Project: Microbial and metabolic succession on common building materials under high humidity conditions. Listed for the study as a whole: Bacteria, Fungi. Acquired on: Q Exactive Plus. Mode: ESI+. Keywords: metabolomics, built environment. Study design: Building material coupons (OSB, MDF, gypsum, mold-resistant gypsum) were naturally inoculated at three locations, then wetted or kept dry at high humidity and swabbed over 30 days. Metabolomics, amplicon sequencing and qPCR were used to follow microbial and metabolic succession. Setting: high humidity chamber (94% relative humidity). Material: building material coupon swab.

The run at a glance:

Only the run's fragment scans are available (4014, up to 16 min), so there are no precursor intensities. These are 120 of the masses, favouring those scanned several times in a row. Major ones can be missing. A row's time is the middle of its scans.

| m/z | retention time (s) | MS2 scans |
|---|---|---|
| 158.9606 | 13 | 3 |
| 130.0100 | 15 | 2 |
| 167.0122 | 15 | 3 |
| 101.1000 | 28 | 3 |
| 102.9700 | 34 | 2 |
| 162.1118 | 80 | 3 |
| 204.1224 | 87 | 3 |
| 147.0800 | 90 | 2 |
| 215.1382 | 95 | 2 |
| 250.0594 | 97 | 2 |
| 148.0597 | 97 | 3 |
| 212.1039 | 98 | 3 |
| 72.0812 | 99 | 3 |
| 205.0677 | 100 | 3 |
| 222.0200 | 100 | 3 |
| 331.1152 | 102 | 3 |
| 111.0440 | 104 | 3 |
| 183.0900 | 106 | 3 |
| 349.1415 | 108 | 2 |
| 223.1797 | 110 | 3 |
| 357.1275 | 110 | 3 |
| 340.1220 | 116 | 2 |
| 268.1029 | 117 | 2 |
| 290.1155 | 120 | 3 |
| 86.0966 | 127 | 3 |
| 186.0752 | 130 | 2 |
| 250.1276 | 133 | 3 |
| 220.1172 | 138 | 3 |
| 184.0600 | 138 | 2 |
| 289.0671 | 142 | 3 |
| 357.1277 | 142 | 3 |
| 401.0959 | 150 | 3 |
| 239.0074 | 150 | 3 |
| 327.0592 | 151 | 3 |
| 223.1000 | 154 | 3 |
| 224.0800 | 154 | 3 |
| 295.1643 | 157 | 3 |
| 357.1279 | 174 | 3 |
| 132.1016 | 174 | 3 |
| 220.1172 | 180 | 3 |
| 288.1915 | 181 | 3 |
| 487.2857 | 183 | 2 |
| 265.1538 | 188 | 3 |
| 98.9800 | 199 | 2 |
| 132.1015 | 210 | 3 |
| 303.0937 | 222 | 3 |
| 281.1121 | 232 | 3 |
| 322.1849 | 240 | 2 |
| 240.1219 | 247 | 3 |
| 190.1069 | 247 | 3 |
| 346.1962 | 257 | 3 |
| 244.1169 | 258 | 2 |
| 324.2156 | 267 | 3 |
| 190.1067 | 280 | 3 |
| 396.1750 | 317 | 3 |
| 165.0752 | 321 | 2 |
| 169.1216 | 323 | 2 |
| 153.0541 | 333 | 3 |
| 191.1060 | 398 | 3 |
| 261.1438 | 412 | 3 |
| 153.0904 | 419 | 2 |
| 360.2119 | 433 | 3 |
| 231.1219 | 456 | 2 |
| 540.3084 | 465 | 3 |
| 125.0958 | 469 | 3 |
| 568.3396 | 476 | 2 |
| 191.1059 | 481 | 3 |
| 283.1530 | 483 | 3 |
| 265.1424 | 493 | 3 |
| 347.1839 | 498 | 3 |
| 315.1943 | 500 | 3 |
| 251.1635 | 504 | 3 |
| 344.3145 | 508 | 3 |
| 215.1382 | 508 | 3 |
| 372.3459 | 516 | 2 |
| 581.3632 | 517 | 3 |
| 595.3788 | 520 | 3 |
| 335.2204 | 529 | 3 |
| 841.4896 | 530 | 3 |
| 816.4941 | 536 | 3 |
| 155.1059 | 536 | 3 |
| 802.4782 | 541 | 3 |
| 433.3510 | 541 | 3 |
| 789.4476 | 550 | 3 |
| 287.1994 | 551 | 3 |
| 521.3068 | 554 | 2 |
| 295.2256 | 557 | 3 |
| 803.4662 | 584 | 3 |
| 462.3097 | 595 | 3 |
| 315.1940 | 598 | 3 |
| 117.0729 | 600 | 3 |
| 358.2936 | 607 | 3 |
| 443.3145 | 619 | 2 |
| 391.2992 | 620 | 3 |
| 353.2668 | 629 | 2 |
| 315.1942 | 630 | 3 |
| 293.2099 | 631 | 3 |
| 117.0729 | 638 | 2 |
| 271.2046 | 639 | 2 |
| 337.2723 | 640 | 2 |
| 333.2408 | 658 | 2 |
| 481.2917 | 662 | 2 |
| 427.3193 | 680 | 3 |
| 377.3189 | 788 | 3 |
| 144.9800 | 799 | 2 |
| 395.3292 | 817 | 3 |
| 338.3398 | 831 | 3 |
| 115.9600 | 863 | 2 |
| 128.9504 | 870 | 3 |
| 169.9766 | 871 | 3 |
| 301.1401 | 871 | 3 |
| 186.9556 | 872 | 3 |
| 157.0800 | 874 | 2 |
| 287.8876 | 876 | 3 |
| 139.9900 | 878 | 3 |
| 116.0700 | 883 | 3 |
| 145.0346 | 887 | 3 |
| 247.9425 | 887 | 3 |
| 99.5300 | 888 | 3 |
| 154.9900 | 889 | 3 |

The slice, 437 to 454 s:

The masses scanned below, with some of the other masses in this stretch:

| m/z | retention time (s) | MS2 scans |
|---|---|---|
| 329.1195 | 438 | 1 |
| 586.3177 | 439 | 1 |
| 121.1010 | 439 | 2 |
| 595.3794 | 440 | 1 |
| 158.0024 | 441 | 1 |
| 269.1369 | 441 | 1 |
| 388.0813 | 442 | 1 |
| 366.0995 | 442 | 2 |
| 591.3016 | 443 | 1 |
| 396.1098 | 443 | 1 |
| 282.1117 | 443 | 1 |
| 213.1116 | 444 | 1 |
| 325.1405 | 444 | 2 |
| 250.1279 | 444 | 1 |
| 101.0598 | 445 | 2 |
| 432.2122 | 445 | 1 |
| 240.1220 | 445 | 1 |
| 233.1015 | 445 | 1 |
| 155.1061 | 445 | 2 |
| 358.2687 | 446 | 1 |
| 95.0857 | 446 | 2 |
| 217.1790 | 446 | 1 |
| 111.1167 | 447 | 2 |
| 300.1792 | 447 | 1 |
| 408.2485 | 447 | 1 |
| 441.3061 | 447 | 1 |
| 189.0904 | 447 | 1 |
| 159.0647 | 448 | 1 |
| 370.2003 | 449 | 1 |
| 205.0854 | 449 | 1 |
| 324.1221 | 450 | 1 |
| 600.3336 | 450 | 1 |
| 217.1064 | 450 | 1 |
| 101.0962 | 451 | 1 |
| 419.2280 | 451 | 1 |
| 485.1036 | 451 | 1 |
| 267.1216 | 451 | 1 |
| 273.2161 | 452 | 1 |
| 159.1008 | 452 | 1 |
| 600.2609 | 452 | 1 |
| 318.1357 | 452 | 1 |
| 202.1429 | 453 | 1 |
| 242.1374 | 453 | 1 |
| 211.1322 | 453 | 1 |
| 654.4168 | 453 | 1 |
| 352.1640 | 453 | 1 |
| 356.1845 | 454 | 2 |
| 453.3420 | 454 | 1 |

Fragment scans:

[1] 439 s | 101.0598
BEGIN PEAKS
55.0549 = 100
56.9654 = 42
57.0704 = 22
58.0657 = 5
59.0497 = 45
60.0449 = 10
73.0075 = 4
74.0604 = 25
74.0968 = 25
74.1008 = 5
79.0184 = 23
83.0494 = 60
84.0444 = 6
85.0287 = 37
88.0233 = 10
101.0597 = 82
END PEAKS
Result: Ion C5H9O2+, likely [M+H]+ of C5H8O2; structure open. Estimated probability 0.98.
Ranked candidates for C5H8O2 [M+H]+:
Acetylacetone, CC(=O)CC(C)=O, p=0.19
4-Oxopentanal, CC(=O)CCC=O, p=0.10
Glutaraldehyde, O=CCCCC=O, p=0.09
other, p=0.62
Peak formulas, by exact mass:
55.0549 C4H7+ (CH2O2 lost)
57.0704 C4H9+ (CO2 lost)
59.0497 C3H7O+ (C2H2O lost)
83.0494 C5H7O+ (H2O lost)
85.0287 C4H5O2+ (CH4 lost)
101.0597 C5H9O2+ (precursor)

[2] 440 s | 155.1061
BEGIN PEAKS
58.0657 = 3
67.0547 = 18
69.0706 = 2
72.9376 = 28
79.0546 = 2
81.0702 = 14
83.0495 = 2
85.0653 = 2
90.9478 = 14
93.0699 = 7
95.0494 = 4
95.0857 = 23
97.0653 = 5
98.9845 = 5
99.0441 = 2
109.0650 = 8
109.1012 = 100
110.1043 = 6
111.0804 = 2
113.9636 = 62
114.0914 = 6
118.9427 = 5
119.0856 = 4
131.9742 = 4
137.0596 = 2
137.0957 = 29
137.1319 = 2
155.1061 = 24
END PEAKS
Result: Ion C9H15O2+, likely [M+H]+ of C9H14O2; structure open. Estimated probability 0.87.
Peak formulas, by exact mass:
67.0547 C5H7+ (C4H8O2 lost)
81.0702 C6H9+ (C3H6O2 lost)
93.0699 C7H9+ (C2H6O2 lost)
95.0857 C7H11+ (C2H4O2 lost)
97.0653 C6H9O+ (C3H6O lost)
109.0650 C7H9O+ (C2H6O lost)
109.1012 C8H13+ (CH2O2 lost)
119.0856 C9H11+ (2 H2O lost)
137.0957 C9H13O+ (H2O lost)
155.1061 C9H15O2+ (precursor)

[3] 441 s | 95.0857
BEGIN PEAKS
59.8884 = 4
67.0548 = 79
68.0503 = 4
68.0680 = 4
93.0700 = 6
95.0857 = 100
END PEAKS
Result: The ion is C7H11+. Estimated probability 0.99.
Peak formulas, by exact mass:
67.0548 C5H7+ (C2H4 lost)
95.0857 C7H11+ (precursor)

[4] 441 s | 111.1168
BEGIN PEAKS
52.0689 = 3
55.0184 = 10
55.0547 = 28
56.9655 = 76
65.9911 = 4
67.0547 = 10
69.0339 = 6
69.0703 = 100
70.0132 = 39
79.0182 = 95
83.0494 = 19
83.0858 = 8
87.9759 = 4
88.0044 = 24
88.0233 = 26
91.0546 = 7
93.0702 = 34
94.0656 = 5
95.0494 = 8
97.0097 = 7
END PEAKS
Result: The ion is C8H15+. This scan alone may not settle the call. Some main peaks are unassigned, so the spectrum may be mixed.

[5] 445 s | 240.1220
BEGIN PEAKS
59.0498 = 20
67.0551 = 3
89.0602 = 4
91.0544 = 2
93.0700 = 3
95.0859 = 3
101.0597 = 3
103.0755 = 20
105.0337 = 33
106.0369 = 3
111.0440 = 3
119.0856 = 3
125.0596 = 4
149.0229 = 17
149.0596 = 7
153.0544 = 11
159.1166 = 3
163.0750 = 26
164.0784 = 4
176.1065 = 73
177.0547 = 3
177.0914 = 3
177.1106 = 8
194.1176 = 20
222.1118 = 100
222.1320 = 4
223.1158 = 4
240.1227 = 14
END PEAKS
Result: The ion is C12H18NO4+. Estimated probability 0.99.
Peak formulas, by exact mass:
59.0498 C3H7O+
103.0755 C5H11O2+
105.0337 C7H5O+
125.0596 C7H9O2+
149.0596 C9H9O2+ (C3H9NO2 lost)
153.0544 C8H9O3+ (C4H9NO lost)
163.0750 C10H11O2+ (C2H7NO2 lost)
176.1065 C11H14NO+ (CH2O2 + H2O lost)
194.1176 C11H16NO2+ (CH2O2 lost)
222.1118 C12H16NO3+ (H2O lost)
240.1227 C12H18NO4+ (precursor)

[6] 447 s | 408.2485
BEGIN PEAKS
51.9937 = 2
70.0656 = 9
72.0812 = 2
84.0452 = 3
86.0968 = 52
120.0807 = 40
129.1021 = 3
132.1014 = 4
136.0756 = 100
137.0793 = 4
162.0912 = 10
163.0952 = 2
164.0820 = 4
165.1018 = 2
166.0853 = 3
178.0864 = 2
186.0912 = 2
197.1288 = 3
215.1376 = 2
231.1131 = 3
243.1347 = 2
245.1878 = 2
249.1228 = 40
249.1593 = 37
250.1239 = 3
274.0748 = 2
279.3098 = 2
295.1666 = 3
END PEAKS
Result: [M+H]+ of C21H33N3O5; a weak lead is Tyr-Leu-Ile, CCC(C)C(NC(=O)C(CC(C)C)NC(=O)C(N)Cc1ccc(O)cc1)C(=O)O or something close to it. Estimated probability 0.52.
Peak formulas, by exact mass:
70.0656 C4H8N+
86.0968 C5H12N+
120.0807 C8H10N+
132.1014 C6H14NO2+
136.0756 C8H10NO+
162.0912 C10H12NO+
249.1228 C13H17N2O3+
249.1593 C14H21N2O2+

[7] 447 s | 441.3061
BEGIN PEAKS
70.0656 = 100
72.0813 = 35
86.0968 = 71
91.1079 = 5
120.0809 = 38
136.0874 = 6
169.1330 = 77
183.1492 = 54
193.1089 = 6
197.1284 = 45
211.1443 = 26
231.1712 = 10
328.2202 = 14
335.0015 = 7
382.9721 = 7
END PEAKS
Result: Ion C22H41N4O5+, likely [M+H]+ of C22H40N4O5; structure open. Estimated probability 0.98.
Peak formulas, by exact mass:
70.0656 C4H8N+
72.0813 C4H10N+
86.0968 C5H12N+
120.0809 C8H10N+
136.0874 C7H10N3+
169.1330 C9H17N2O+
183.1492 C10H19N2O+
193.1089 C9H13N4O+
197.1284 C10H17N2O2+
211.1443 C11H19N2O2+

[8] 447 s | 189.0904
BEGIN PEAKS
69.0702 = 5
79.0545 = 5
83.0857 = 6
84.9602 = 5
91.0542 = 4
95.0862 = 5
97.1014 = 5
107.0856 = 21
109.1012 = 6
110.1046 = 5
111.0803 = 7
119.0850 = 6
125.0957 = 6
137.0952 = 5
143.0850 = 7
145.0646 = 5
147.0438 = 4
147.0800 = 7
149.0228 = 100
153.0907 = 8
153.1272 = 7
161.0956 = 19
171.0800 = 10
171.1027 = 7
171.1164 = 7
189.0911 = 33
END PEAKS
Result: The ion is C12H13O2+. Some main peaks are unassigned, so the spectrum may be mixed.

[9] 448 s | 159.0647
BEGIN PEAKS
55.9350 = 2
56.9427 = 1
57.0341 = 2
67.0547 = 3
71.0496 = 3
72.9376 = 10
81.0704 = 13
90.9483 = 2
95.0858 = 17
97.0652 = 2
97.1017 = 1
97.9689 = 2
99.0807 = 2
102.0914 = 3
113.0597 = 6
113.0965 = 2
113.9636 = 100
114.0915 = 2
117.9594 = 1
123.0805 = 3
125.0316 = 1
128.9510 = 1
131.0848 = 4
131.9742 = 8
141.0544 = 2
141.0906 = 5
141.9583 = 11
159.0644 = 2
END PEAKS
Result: The ion is C7H11O4+. This ion alone may not settle the call. Some main peaks are unassigned, so the spectrum may be mixed.

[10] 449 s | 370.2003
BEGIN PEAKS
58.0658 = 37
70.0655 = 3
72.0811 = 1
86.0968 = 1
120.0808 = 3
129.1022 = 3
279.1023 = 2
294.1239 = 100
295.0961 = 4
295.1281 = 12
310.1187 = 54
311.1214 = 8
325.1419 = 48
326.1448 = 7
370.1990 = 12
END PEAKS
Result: Ion C22H28NO4+, likely [M]+ of C22H28NO4; structure open. Estimated probability 0.71.
Ranked candidates:
COc1cc2ccc3c(CCN(C)C)cc(OC)c(OC)c3c2cc1OC as [M+H]+, p=0.07
N-Methylglaucine, COc1cc2c(cc1OC)-c1c(OC)c(OC)cc3c1C(C2)[N+](C)(C)CC3 as [M]+, p=0.06
O,O'-Dimethylmagnoflorine, COc1ccc2c(c1OC)-c1c(OC)c(OC)cc3c1C(C2)[N+](C)(C)CC3 as [M]+, p=0.04
other, p=0.83
Peak formulas, by exact mass:
58.0658 C3H8N+
294.1239 C19H18O3+•
310.1187 C19H18O4+•
325.1419 C20H21O4+ (C2H7N lost)
370.1990 C22H28NO4+ (precursor)

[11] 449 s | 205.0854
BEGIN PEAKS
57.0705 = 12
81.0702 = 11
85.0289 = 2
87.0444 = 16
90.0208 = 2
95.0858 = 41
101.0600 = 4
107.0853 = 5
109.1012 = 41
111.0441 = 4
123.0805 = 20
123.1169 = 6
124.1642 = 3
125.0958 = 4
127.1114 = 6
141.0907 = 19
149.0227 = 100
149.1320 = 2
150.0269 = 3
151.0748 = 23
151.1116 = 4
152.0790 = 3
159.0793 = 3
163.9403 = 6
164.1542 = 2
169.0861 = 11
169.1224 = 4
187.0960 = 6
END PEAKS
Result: The ion is C12H13O3+. This scan alone may not settle the call. Estimated probability 0.98.
Peak formulas, by exact mass:
57.0705 C4H9+
81.0702 C6H9+
87.0444 C4H7O2+
101.0600 C5H9O2+
107.0853 C8H11+ (C4H2O3 lost)
123.0805 C8H11O+ (C4H2O2 lost)
149.0227 C8H5O3+ (C4H8 lost)
151.0748 C9H11O2+ (C3H2O lost)

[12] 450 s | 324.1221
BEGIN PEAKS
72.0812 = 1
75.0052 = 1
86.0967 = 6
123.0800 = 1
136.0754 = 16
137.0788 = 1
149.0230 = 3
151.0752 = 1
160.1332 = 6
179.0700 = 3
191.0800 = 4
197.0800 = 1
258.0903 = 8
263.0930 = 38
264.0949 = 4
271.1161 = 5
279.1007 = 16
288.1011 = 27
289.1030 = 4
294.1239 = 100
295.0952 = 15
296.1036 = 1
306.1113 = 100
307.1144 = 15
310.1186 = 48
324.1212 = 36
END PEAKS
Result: The ion is C19H18NO4+. Estimated probability 0.98.
Peak formulas, by exact mass:
136.0754 C8H10NO+
258.0903 C18H12NO+
263.0930 C17H13NO2+•
279.1007 C18H15O3+ (CH3NO lost)
288.1011 C19H14NO2+ (2 H2O lost)
295.0952 C18H15O4+ (CH3N lost)
306.1113 C19H16NO3+ (H2O lost)
324.1212 C19H18NO4+ (precursor)

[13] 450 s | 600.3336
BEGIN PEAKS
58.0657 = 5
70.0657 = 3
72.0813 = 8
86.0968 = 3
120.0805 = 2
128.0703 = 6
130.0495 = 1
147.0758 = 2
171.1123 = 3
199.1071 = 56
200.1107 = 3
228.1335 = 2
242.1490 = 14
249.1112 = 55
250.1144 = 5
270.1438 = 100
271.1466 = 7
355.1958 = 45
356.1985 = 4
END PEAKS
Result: By mass alone: 128.0703 C6H10NO2+, 72.0813 C4H10N+. No formula scored well. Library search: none.

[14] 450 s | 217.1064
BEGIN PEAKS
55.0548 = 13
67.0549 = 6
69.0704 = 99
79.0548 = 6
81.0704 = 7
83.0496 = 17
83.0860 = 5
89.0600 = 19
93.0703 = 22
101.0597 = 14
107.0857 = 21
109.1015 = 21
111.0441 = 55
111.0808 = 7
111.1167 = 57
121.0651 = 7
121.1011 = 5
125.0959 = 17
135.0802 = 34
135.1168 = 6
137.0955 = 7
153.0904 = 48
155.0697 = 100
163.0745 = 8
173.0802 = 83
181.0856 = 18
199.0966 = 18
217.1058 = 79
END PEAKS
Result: Tentative composition C10H17O5+. This scan alone may not settle the call. Estimated probability 0.88.
Peak formulas, by exact mass:
55.0548 C4H7+
67.0549 C5H7+
69.0704 C5H9+
79.0548 C6H7+
81.0704 C6H9+
83.0496 C5H7O+
83.0860 C6H11+
89.0600 C4H9O2+
93.0703 C7H9+
101.0597 C5H9O2+
107.0857 C8H11+
109.1015 C8H13+
111.0441 C6H7O2+
111.0808 C7H11O+
111.1167 C8H15+
121.0651 C8H9O+
121.1011 C9H13+ (CH4O5 lost)
125.0959 C8H13O+ (C2H4O4 lost)
135.0802 C9H11O+
137.0955 C9H13O+ (CH4O4 lost)
153.0904 C9H13O2+ (CH2O2 + H2O lost)
155.0697 C8H11O3+ (C2H6O2 lost)
163.0745 C10H11O2+ (3 H2O lost)
173.0802 C8H13O4+ (C2H4O lost)
181.0856 C10H13O3+ (2 H2O lost)
199.0966 C10H15O4+ (H2O lost)
217.1058 C10H17O5+ (precursor)

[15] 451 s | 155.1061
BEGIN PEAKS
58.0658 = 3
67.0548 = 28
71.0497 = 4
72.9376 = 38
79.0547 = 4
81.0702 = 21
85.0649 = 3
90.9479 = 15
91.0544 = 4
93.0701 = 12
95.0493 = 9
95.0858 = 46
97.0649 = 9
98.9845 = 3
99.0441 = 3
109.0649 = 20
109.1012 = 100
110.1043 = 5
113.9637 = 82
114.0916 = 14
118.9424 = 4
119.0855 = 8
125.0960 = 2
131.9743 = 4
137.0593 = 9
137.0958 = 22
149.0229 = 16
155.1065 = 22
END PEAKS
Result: Ion C9H15O2+, likely [M+H]+ of C9H14O2; structure open. Estimated probability 0.81.
Peak formulas, by exact mass:
67.0548 C5H7+ (C4H8O2 lost)
81.0702 C6H9+ (C3H6O2 lost)
93.0701 C7H9+ (C2H6O2 lost)
95.0493 C6H7O+ (C3H8O lost)
95.0858 C7H11+ (C2H4O2 lost)
97.0649 C6H9O+ (C3H6O lost)
109.0649 C7H9O+ (C2H6O lost)
109.1012 C8H13+ (CH2O2 lost)
119.0855 C9H11+ (2 H2O lost)
137.0958 C9H13O+ (H2O lost)
155.1065 C9H15O2+ (precursor)

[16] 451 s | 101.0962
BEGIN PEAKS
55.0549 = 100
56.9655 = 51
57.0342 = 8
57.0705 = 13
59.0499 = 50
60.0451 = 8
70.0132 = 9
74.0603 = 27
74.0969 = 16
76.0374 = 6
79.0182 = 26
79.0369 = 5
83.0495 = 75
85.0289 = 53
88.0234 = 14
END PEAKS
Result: Tentative composition C6H13O+. This scan alone may not settle the call.

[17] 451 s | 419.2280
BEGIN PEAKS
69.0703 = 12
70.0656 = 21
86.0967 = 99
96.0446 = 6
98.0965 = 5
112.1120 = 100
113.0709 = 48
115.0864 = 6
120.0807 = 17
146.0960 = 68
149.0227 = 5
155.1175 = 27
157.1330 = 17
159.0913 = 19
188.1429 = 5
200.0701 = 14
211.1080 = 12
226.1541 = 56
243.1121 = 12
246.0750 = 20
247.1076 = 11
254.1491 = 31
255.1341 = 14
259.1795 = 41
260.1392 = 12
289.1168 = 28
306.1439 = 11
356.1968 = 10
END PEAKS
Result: By mass alone: 159.0913 C10H11N2+, 155.1175 C8H15N2O+, 146.0960 C10H12N+, 120.0807 C8H10N+, 115.0864 C5H11N2O+, 113.0709 C5H9N2O+, 112.1120 C7H14N+, 98.0965 C6H12N+, 96.0446 C5H6NO+, 86.0967 C5H12N+, 70.0656 C4H8N+, 69.0703 C5H9+. No formula scored well. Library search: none.

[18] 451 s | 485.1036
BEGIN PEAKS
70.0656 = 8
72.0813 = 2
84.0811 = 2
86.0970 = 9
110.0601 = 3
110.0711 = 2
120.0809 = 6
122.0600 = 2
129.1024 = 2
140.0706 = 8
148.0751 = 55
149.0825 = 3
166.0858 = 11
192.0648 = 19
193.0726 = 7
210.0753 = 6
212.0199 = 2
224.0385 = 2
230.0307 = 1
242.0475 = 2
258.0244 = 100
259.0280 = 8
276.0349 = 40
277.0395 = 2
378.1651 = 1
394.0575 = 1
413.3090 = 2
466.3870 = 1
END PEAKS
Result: By mass alone: 140.0706 C7H10NO2+, 120.0809 C8H10N+, 86.0970 C5H12N+, 70.0656 C4H8N+. No formula scored well. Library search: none.

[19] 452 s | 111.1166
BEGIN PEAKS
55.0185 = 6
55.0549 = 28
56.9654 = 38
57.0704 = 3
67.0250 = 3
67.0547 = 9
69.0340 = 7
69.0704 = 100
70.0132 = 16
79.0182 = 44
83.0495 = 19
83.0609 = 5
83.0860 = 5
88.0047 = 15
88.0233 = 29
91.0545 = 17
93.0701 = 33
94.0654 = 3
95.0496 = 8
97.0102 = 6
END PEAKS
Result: The ion is C8H15+. This scan alone may not settle the call.

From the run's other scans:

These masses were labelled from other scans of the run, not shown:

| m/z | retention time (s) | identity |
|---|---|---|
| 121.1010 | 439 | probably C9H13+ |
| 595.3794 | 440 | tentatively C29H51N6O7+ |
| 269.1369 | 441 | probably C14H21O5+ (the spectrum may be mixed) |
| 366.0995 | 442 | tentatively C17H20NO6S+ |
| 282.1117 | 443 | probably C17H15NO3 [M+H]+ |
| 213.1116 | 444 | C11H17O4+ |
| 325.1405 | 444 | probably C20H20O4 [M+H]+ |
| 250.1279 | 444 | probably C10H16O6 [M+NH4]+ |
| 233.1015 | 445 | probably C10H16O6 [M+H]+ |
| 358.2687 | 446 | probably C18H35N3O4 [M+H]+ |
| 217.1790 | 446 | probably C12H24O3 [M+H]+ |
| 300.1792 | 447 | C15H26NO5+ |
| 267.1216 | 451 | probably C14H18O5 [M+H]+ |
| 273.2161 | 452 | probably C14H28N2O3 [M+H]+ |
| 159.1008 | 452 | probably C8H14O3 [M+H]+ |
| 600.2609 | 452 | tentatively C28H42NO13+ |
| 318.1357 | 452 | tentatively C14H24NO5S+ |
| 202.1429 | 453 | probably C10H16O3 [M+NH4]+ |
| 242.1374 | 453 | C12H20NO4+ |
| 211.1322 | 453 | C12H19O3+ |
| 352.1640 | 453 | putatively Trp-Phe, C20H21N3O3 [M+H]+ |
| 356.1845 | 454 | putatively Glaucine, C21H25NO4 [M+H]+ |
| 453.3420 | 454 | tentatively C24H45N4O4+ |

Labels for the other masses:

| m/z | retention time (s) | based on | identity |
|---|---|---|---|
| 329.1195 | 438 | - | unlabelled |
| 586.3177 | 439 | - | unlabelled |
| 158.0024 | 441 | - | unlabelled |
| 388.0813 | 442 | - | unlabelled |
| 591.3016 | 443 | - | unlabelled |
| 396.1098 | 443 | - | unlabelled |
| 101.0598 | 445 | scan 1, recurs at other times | probably C5H8O2 [M+H]+ (perhaps background, or a peak's tail) |
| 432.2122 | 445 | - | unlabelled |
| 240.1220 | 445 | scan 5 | C12H18NO4+ |
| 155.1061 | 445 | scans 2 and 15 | probably C9H14O2 [M+H]+ |
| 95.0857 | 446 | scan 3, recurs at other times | C7H11+ (perhaps background, or a peak's tail) |
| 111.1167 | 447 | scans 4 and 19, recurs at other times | probably C8H15+ (the spectrum may be mixed) (perhaps background, or a peak's tail) |
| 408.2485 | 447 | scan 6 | tentatively Tyr-Leu-Ile or an isomer, C21H33N3O5 [M+H]+ |
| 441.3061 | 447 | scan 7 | probably C22H40N4O5 [M+H]+ |
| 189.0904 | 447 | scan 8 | probably C12H13O2+ (the spectrum may be mixed) |
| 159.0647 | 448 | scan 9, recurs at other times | probably C7H11O4+ (the spectrum may be mixed) (perhaps background, or a peak's tail) |
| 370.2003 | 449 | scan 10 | probably C22H28NO4 [M]+ |
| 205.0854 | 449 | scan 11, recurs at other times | probably C12H13O3+ (perhaps background, or a peak's tail) |
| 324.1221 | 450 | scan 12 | C19H18NO4+ |
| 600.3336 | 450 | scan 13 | unlabelled |
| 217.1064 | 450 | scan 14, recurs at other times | tentatively C10H17O5+ (perhaps background, or a peak's tail) |
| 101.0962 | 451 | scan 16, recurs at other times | tentatively C6H13O+ (perhaps background, or a peak's tail) |
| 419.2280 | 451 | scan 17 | unlabelled |
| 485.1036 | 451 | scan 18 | unlabelled |
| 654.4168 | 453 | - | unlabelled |